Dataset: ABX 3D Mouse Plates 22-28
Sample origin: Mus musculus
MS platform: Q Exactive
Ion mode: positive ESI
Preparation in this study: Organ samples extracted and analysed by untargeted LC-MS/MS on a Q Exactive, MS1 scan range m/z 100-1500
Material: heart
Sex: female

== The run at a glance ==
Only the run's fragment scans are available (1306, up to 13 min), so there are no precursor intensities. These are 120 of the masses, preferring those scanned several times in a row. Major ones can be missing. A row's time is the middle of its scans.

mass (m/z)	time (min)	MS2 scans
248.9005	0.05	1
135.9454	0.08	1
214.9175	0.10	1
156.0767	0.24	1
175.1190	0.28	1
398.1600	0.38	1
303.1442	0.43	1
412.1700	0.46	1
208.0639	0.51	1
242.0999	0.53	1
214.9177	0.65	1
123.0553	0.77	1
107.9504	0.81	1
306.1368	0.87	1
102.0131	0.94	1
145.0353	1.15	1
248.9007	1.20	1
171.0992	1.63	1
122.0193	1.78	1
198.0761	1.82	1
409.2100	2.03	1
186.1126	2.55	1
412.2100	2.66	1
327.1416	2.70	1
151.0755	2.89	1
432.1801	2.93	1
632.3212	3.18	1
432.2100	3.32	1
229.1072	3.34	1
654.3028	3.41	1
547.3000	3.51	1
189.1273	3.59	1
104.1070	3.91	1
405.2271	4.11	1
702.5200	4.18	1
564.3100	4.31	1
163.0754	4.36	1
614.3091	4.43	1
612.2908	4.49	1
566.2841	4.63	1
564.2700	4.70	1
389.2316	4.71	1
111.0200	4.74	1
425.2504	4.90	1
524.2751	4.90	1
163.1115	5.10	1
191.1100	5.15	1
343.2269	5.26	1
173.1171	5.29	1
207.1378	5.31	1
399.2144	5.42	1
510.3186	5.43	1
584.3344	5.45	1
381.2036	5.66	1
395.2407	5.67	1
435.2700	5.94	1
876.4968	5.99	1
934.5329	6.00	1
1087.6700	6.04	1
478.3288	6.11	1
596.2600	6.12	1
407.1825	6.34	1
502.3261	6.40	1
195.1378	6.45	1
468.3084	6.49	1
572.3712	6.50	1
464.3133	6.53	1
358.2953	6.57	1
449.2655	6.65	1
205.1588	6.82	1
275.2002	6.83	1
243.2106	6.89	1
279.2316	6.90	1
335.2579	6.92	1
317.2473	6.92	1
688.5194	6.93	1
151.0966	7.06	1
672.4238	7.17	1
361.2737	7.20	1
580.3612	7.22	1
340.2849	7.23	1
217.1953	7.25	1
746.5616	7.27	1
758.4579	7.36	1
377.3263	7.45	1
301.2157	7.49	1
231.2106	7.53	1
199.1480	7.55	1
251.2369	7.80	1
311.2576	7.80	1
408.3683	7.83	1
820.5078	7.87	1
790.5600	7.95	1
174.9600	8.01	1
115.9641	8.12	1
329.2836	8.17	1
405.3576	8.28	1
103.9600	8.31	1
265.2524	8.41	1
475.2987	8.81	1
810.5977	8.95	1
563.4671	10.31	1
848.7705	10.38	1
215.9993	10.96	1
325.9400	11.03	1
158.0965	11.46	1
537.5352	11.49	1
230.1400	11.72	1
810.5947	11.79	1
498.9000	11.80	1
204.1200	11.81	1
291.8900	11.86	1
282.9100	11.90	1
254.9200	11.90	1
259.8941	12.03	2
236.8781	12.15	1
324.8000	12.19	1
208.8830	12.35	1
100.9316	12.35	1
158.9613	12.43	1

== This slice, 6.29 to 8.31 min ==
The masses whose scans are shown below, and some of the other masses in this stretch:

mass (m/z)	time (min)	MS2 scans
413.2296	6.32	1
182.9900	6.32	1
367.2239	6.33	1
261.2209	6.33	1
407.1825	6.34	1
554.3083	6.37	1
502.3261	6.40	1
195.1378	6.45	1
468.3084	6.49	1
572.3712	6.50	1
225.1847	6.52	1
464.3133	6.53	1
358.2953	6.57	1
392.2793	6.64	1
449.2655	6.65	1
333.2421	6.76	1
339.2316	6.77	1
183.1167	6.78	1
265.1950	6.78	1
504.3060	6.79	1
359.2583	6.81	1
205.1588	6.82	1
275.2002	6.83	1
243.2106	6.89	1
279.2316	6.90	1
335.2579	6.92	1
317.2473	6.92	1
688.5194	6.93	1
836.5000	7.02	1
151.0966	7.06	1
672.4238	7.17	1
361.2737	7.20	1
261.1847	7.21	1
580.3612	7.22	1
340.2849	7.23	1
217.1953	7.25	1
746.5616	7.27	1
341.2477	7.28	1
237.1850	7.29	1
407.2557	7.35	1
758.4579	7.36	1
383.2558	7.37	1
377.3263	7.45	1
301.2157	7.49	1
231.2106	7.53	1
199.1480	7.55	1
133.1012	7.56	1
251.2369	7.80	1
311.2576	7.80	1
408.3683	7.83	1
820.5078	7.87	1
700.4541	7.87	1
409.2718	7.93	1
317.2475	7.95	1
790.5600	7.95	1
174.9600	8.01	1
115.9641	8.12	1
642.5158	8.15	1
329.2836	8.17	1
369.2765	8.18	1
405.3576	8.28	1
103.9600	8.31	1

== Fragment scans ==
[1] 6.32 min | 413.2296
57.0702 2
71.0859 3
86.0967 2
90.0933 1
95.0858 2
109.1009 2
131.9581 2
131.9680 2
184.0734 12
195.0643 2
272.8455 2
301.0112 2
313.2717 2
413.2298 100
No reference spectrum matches. No formula scored well. Low-mass fragments fit 109.1009 C8H13+, 95.0858 C7H11+, 86.0967 C5H12N+, 71.0859 C5H11+, 57.0702 C4H9+.

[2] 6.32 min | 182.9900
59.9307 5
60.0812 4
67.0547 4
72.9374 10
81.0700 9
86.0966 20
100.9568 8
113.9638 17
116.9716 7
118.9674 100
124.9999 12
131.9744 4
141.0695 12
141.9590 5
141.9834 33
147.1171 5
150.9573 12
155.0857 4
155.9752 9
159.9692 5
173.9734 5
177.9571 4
Reads as inorganic or metal-containing ion.

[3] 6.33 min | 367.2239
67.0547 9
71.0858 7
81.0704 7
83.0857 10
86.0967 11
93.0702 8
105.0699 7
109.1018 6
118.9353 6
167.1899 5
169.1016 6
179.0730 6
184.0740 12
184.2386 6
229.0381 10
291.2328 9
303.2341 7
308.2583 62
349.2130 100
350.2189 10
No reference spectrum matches. No formula scored well. Mass differences fit H2O to 349.2130. Low-mass fragments fit 169.1016 C13H13+, 109.1018 C8H13+, 105.0699 C8H9+, 93.0702 C7H9+, 86.0967 C5H12N+, 83.0857 C6H11+, 81.0704 C6H9+, 71.0858 C5H11+, 67.0547 C5H7+.

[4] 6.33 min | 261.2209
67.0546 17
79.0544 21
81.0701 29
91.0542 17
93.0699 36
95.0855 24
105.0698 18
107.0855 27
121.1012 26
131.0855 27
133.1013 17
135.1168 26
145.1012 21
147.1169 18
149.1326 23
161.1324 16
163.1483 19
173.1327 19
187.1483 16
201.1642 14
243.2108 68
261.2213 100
Tentatively the lipid FA 18:3 (C18H30O2, [M+H-H2O]+).
Annotated peaks:
- 261.2213 precursor
- 243.2108 C18H27+ (H2O lost)
- 201.1642 C15H21+ (C3H8O lost)
- 187.1483 C14H19+ (C4H10O lost)
- 173.1327 C13H17+ (C5H12O lost)
- 163.1483 C12H19+ (C6H10O lost)
- 161.1324 C12H17+ (C6H12O lost)
- 149.1326 C11H17+ (C7H12O lost)
- 147.1169 C11H15+ (C7H14O lost)
- 145.1012 C11H13+ (C7H16O lost)
- 135.1168 C10H15+ (C8H14O lost)
- 133.1013 C10H13+ (C8H16O lost)
- 131.0855 C10H11+ (C8H18O lost)
- 121.1012 C9H13+ (C9H16O lost)
- 107.0855 C8H11+ (C10H18O lost)
- 105.0698 C8H9+ (C10H20O lost)
- 95.0855 C7H11+ (C11H18O lost)
- 93.0699 C7H9+ (C11H20O lost)
- 91.0542 C7H7+ (C11H22O lost)
- 81.0701 C6H9+ (C12H20O lost)
- 79.0544 C6H7+ (C12H22O lost)
- 67.0546 C5H7+ (C13H22O lost)

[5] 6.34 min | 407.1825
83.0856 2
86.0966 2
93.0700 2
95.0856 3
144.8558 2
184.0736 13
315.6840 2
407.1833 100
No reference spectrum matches. No formula scored well. Low-mass fragments fit 95.0856 C7H11+, 93.0700 C7H9+, 86.0966 C5H12N+, 83.0856 C6H11+.

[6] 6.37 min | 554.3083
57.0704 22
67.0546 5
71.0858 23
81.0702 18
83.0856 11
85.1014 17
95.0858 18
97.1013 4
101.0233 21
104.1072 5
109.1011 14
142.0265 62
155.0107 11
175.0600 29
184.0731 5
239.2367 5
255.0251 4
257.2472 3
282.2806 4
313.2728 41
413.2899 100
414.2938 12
Composition C25H49NO10P+; not identified further.
Annotated peaks:
- 413.2899 C23H41O6+ (C2H8NO4P lost)
- 313.2728 C19H37O3+
- 239.2367 C16H31O+
- 184.0731 C5H15NO4P+
- 175.0600 C7H11O5+
- 155.0107 C3H8O5P+
- 142.0265 C2H9NO4P+
- 109.1011 C8H13+
- 104.1072 C5H14NO+
- 101.0233 C4H5O3+
- 97.1013 C7H13+
- 95.0858 C7H11+
- 85.1014 C6H13+
- 83.0856 C6H11+
- 81.0702 C6H9+
- 71.0858 C5H11+
- 67.0546 C5H7+
- 57.0704 C4H9+

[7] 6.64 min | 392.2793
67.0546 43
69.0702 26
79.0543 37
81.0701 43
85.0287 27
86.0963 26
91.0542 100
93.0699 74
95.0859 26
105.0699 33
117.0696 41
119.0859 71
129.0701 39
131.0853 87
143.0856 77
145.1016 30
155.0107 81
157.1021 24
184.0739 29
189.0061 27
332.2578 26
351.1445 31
Composition C23H38NO4+; not identified further.
Annotated peaks:
- 332.2578 C21H34NO2+ (C2H4O2 lost)
- 157.1021 C12H13+
- 145.1016 C11H13+
- 143.0856 C11H11+
- 131.0853 C10H11+
- 129.0701 C10H9+
- 119.0859 C9H11+
- 117.0696 C9H9+
- 105.0699 C8H9+
- 95.0859 C7H11+
- 93.0699 C7H9+
- 91.0542 C7H7+
- 86.0963 C5H12N+
- 85.0287 C4H5O2+
- 81.0701 C6H9+
- 79.0543 C6H7+
- 69.0702 C5H9+
- 67.0546 C5H7+

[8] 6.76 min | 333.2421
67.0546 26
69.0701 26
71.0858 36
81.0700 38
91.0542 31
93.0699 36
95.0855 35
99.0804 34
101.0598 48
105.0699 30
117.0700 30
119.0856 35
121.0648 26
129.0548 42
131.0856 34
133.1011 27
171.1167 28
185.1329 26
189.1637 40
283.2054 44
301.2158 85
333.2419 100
Level 3: related to the [M+H-H2O]+ ion of PGB1, CCCCCC(O)C=CC1=C(CCCCCCC(=O)O)C(=O)CC1, with +CH2 (+14.0157 Da). Ion formula C21H33O3+. The scaffold is a hypothesis.
Annotated peaks:
- 333.2419 precursor
- 301.2158 C20H29O2+ (CH4O lost)
- 283.2054 C20H27O+
- 185.1329 C14H17+ (C7H16O3 lost)
- 171.1167 C13H15+ (C8H18O3 lost)
- 133.1011 C10H13+
- 131.0856 C10H11+
- 129.0548 C6H9O3+
- 119.0856 C9H11+
- 117.0700 C9H9+
- 105.0699 C8H9+
- 101.0598 C5H9O2+
- 95.0855 C7H11+
- 93.0699 C7H9+
- 91.0542 C7H7+
- 81.0700 C6H9+
- 71.0858 C5H11+
- 69.0701 C5H9+
- 67.0546 C5H7+

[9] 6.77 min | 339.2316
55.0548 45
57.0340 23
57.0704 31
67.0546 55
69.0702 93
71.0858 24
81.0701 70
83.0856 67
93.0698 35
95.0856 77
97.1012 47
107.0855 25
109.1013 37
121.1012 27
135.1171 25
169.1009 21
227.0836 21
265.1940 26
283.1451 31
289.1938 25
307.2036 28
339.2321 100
Composition C23H31O2+; not identified further. A better scan would help confirm this.
Annotated peaks:
- 339.2321 precursor
- 169.1009 C13H13+ (C10H18O2 lost)
- 135.1171 C10H15+
- 121.1012 C9H13+
- 109.1013 C8H13+
- 107.0855 C8H11+
- 97.1012 C7H13+
- 95.0856 C7H11+
- 93.0698 C7H9+
- 83.0856 C6H11+
- 81.0701 C6H9+
- 71.0858 C5H11+
- 69.0702 C5H9+
- 67.0546 C5H7+
- 57.0704 C4H9+
- 57.0340 C3H5O+
- 55.0548 C4H7+

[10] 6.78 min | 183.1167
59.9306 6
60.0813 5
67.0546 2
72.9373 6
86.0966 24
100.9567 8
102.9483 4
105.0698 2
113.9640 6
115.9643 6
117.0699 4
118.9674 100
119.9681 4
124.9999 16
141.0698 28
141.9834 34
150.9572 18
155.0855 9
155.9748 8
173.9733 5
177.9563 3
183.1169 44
Reads as calcium adduct ion (CaC8H19N2+).

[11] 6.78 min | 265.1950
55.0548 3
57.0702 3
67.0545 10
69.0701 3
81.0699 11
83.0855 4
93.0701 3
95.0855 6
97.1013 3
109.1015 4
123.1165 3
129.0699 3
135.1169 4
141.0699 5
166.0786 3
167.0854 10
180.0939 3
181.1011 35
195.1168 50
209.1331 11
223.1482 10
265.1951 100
Composition C20H25+; not identified further.
Annotated peaks:
- 265.1951 precursor
- 223.1482 C17H19+ (C3H6 lost)
- 209.1331 C16H17+ (C4H8 lost)
- 195.1168 C15H15+ (C5H10 lost)
- 181.1011 C14H13+ (C6H12 lost)
- 167.0854 C13H11+ (C7H14 lost)
- 141.0699 C11H9+ (C9H16 lost)
- 135.1169 C10H15+ (C10H10 lost)
- 129.0699 C10H9+ (C10H16 lost)
- 123.1165 C9H15+ (C11H10 lost)
- 109.1015 C8H13+ (C12H12 lost)
- 97.1013 C7H13+ (C13H12 lost)
- 95.0855 C7H11+ (C13H14 lost)
- 93.0701 C7H9+ (C13H16 lost)
- 83.0855 C6H11+ (C14H14 lost)
- 81.0699 C6H9+ (C14H16 lost)
- 69.0701 C5H9+ (C15H16 lost)
- 67.0545 C5H7+ (C15H18 lost)
- 57.0702 C4H9+
- 55.0548 C4H7+

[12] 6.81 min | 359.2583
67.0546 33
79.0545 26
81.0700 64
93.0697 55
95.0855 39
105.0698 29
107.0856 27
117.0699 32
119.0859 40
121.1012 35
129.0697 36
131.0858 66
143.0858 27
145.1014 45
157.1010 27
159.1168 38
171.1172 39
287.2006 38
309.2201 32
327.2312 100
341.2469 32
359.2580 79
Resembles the [M+H-2H2O]+ spectrum of Butaprost (CCCC1(C(O)CC=CC2C(O)CC(=O)C2CCCCCCC(=O)OC)CCC1, m/z 373.2737); the precursor differs by -CH2. Ion formula C23H35O3+. Treat the relationship as a lead only.
Annotated peaks:
- 359.2580 precursor
- 341.2469 C23H33O2+ (H2O lost)
- 327.2312 C22H31O2+ (CH4O lost)
- 171.1172 C13H15+ (C10H20O3 lost)
- 159.1168 C12H15+
- 157.1010 C12H13+
- 145.1014 C11H13+
- 143.0858 C11H11+
- 131.0858 C10H11+
- 129.0697 C10H9+
- 121.1012 C9H13+
- 119.0859 C9H11+
- 117.0699 C9H9+
- 107.0856 C8H11+
- 105.0698 C8H9+
- 95.0855 C7H11+
- 93.0697 C7H9+
- 81.0700 C6H9+
- 79.0545 C6H7+
- 67.0546 C5H7+

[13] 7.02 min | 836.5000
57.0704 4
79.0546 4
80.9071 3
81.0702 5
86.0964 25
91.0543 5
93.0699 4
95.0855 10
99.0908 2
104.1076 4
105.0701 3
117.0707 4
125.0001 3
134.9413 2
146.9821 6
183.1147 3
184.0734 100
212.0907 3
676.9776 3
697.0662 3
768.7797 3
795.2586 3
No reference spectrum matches. No formula scored well. Low-mass fragments fit 95.0855 C7H11+, 91.0543 C7H7+, 86.0964 C5H12N+.

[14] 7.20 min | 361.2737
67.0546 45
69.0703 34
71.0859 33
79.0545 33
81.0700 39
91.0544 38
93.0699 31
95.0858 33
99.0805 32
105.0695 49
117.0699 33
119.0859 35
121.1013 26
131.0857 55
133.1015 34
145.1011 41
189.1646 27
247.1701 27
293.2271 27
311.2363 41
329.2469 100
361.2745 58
Level 3: related to the [M+H-2H2O]+ ion of Butaprost, CCCC1(C(O)CC=CC2C(O)CC(=O)C2CCCCCCC(=O)OC)CCC1, with -C (-12.0000 Da). That gives C23H37O3+. The scaffold is a hypothesis.
Annotated peaks:
- 361.2745 precursor
- 329.2469 C22H33O2+ (CH4O lost)
- 311.2363 C22H31O+
- 145.1011 C11H13+
- 133.1015 C10H13+
- 131.0857 C10H11+
- 121.1013 C9H13+
- 119.0859 C9H11+
- 117.0699 C9H9+
- 105.0695 C8H9+
- 95.0858 C7H11+
- 93.0699 C7H9+
- 91.0544 C7H7+
- 81.0700 C6H9+
- 79.0545 C6H7+
- 69.0703 C5H9+
- 67.0546 C5H7+

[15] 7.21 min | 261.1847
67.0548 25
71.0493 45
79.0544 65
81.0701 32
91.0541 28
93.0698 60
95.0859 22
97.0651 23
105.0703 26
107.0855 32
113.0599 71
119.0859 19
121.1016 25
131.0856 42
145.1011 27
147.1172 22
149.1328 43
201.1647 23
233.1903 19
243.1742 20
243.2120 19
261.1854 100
Composition C17H25O2+; not identified further.
Annotated peaks:
- 261.1854 precursor
- 243.1742 C17H23O+ (H2O lost)
- 233.1903 C16H25O+ (CO lost)
- 201.1647 C15H21+ (C2H4O2 lost)
- 149.1328 C11H17+ (C6H8O2 lost)
- 147.1172 C11H15+ (C6H10O2 lost)
- 145.1011 C11H13+ (C6H12O2 lost)
- 131.0856 C10H11+ (C7H14O2 lost)
- 121.1016 C9H13+ (C8H12O2 lost)
- 119.0859 C9H11+ (C8H14O2 lost)
- 113.0599 C6H9O2+ (C11H16 lost)
- 107.0855 C8H11+ (C9H14O2 lost)
- 105.0703 C8H9+ (C9H16O2 lost)
- 97.0651 C6H9O+ (C11H16O lost)
- 95.0859 C7H11+ (C10H14O2 lost)
- 93.0698 C7H9+ (C10H16O2 lost)
- 91.0541 C7H7+ (C10H18O2 lost)
- 81.0701 C6H9+ (C11H16O2 lost)
- 79.0544 C6H7+ (C11H18O2 lost)
- 71.0493 C4H7O+ (C13H18O lost)
- 67.0548 C5H7+ (C12H18O2 lost)

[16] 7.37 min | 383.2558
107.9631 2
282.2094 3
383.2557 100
Composition C23H36NaO3+; not identified further. Another ion of the same compound would help confirm this.

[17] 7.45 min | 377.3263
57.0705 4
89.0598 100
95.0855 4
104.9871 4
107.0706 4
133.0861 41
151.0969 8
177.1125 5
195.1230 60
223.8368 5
Likely formula C21H44O5 ([M+H]+, ion C21H45O5+). Class: Organooxygen compounds.
Possible structures for C21H44O5 [M+H]+ (probability):
- 2-[2-[2-(2-tridecoxyethoxy)ethoxy]ethoxy]ethanol, CCCCCCCCCCCCCOCCOCCOCCOCCO (0.46)
- 2-[2-[2-[2-(11-methyldodecoxy)ethoxy]ethoxy]ethoxy]ethanol, CC(C)CCCCCCCCCCOCCOCCOCCOCCO (0.03)
- other (0.51)
Annotated peaks:
- 195.1230 C8H19O5+ (C13H26 lost)
- 151.0969 C6H15O4+
- 95.0855 C7H11+

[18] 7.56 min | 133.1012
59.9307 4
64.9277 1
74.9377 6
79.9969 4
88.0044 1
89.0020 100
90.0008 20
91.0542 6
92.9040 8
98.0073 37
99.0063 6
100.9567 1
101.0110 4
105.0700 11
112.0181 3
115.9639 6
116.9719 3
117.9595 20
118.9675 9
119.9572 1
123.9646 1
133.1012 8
Tentative composition C10H13+. Much of the strong signal is not assigned to this ion.

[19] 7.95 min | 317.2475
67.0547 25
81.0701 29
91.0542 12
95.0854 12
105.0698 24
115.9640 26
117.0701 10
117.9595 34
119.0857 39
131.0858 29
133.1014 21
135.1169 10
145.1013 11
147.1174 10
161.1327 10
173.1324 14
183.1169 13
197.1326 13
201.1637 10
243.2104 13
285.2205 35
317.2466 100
Tentatively the lipid FA 20:4;O methyl ester (C21H34O3, [M+H-H2O]+).
Annotated peaks:
- 317.2466 precursor
- 285.2205 C20H29O+ (CH4O lost)
- 243.2104 C18H27+ (C3H6O2 lost)
- 201.1637 C15H21+ (C6H12O2 lost)
- 173.1324 C13H17+ (C8H16O2 lost)
- 161.1327 C12H17+ (C9H16O2 lost)
- 147.1174 C11H15+ (C10H18O2 lost)
- 145.1013 C11H13+ (C10H20O2 lost)
- 135.1169 C10H15+ (C11H18O2 lost)
- 133.1014 C10H13+ (C11H20O2 lost)
- 131.0858 C10H11+ (C11H22O2 lost)
- 119.0857 C9H11+ (C12H22O2 lost)
- 117.0701 C9H9+
- 105.0698 C8H9+
- 95.0854 C7H11+
- 91.0542 C7H7+
- 81.0701 C6H9+
- 67.0547 C5H7+

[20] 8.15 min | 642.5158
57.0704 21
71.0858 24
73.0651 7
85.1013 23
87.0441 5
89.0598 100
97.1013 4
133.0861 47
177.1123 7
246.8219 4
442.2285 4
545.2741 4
Likely formula C33H68O10 ([M+NH4]+, ion C33H72NO10+).
Annotated peaks:
- 177.1123 C8H17O4+
- 133.0861 C6H13O3+
- 97.1013 C7H13+
- 89.0598 C4H9O2+
- 87.0441 C4H7O2+
- 85.1013 C6H13+
- 73.0651 C4H9O+
- 71.0858 C5H11+
- 57.0704 C4H9+

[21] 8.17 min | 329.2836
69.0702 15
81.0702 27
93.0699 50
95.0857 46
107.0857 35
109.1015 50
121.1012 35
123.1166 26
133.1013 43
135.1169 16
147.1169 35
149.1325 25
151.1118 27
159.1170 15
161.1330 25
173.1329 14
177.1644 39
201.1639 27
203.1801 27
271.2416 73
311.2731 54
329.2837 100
Composition C23H37O+; not identified further.
Annotated peaks:
- 329.2837 precursor
- 311.2731 C23H35+ (H2O lost)
- 271.2416 C20H31+ (C3H6O lost)
- 203.1801 C15H23+ (C8H14O lost)
- 201.1639 C15H21+ (C8H16O lost)
- 177.1644 C13H21+ (C10H16O lost)
- 173.1329 C13H17+ (C10H20O lost)
- 161.1330 C12H17+ (C11H20O lost)
- 159.1170 C12H15+ (C11H22O lost)
- 151.1118 C10H15O+ (C13H22 lost)
- 149.1325 C11H17+ (C12H20O lost)
- 147.1169 C11H15+ (C12H22O lost)
- 135.1169 C10H15+ (C13H22O lost)
- 133.1013 C10H13+ (C13H24O lost)
- 123.1166 C9H15+
- 121.1012 C9H13+
- 109.1015 C8H13+
- 107.0857 C8H11+
- 95.0857 C7H11+
- 93.0699 C7H9+
- 81.0702 C6H9+
- 69.0702 C5H9+

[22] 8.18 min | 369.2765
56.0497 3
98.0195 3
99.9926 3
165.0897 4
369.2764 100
Composition C23H38NaO2+; not identified further. Another ion of the same compound would help confirm this.
Annotated peaks:
- 369.2764 precursor
- 165.0897 C8H14NaO2+

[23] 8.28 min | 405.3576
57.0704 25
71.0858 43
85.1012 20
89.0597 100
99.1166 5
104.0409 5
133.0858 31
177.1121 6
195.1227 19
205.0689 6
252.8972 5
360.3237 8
Likely formula C23H48O5 ([M+H]+, ion C23H49O5+).
Annotated peaks:
- 195.1227 C8H19O5+
- 99.1166 C7H15+
- 85.1012 C6H13+
- 71.0858 C5H11+
- 57.0704 C4H9+

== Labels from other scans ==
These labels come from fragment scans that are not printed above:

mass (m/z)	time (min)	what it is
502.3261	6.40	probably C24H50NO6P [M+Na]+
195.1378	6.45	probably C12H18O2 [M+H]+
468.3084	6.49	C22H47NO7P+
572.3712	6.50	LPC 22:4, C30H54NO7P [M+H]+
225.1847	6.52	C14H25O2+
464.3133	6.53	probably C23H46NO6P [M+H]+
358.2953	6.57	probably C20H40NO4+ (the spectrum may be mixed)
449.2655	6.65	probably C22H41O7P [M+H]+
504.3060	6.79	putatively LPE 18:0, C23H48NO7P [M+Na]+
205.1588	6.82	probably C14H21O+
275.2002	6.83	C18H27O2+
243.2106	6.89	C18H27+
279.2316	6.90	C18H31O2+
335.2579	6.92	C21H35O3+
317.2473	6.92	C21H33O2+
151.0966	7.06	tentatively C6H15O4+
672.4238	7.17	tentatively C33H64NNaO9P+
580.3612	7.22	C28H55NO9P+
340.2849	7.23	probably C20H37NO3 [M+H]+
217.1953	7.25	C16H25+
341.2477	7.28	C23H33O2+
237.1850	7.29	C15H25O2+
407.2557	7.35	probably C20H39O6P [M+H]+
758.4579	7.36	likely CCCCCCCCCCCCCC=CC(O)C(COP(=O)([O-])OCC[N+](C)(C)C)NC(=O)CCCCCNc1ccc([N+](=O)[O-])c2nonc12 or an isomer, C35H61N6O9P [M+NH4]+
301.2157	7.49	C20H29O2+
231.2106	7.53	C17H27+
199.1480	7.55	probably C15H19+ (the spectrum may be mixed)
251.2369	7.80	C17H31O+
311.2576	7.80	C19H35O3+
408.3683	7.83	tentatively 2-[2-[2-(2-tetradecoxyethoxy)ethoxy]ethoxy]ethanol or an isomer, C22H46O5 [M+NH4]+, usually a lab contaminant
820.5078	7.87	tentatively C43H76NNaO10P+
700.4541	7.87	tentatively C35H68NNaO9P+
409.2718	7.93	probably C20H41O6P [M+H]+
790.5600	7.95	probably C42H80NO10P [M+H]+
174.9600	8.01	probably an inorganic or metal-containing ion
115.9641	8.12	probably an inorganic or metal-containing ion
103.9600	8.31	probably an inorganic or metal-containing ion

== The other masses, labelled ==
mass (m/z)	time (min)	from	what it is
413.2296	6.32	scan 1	unassigned
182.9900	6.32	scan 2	probably an inorganic or metal-containing ion
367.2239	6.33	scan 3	unassigned
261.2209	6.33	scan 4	tentatively FA 18:3, C18H30O2 [M+H-H2O]+
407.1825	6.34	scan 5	unassigned
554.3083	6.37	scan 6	C25H49NO10P+
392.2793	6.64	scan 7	C23H38NO4+
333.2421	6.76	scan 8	C21H33O3+
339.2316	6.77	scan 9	probably C23H31O2+
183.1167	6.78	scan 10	probably a calcium adduct ion
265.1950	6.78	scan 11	C20H25+
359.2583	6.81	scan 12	C23H35O3+
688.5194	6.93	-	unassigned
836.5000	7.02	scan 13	unassigned
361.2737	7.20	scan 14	C23H37O3+
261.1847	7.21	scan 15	C17H25O2+
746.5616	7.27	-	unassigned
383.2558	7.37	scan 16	probably C23H36NaO3+
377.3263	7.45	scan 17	probably C21H44O5 [M+H]+
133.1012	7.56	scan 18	tentatively C10H13+ (the spectrum may be mixed)
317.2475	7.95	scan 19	tentatively FA 20:4;O methyl ester, C21H34O3 [M+H-H2O]+
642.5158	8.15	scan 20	probably C33H68O10 [M+NH4]+, in a PEG-type series, so probably a contaminant
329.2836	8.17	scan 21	C23H37O+
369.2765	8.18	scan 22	probably C23H38NaO2+
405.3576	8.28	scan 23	probably C23H48O5 [M+H]+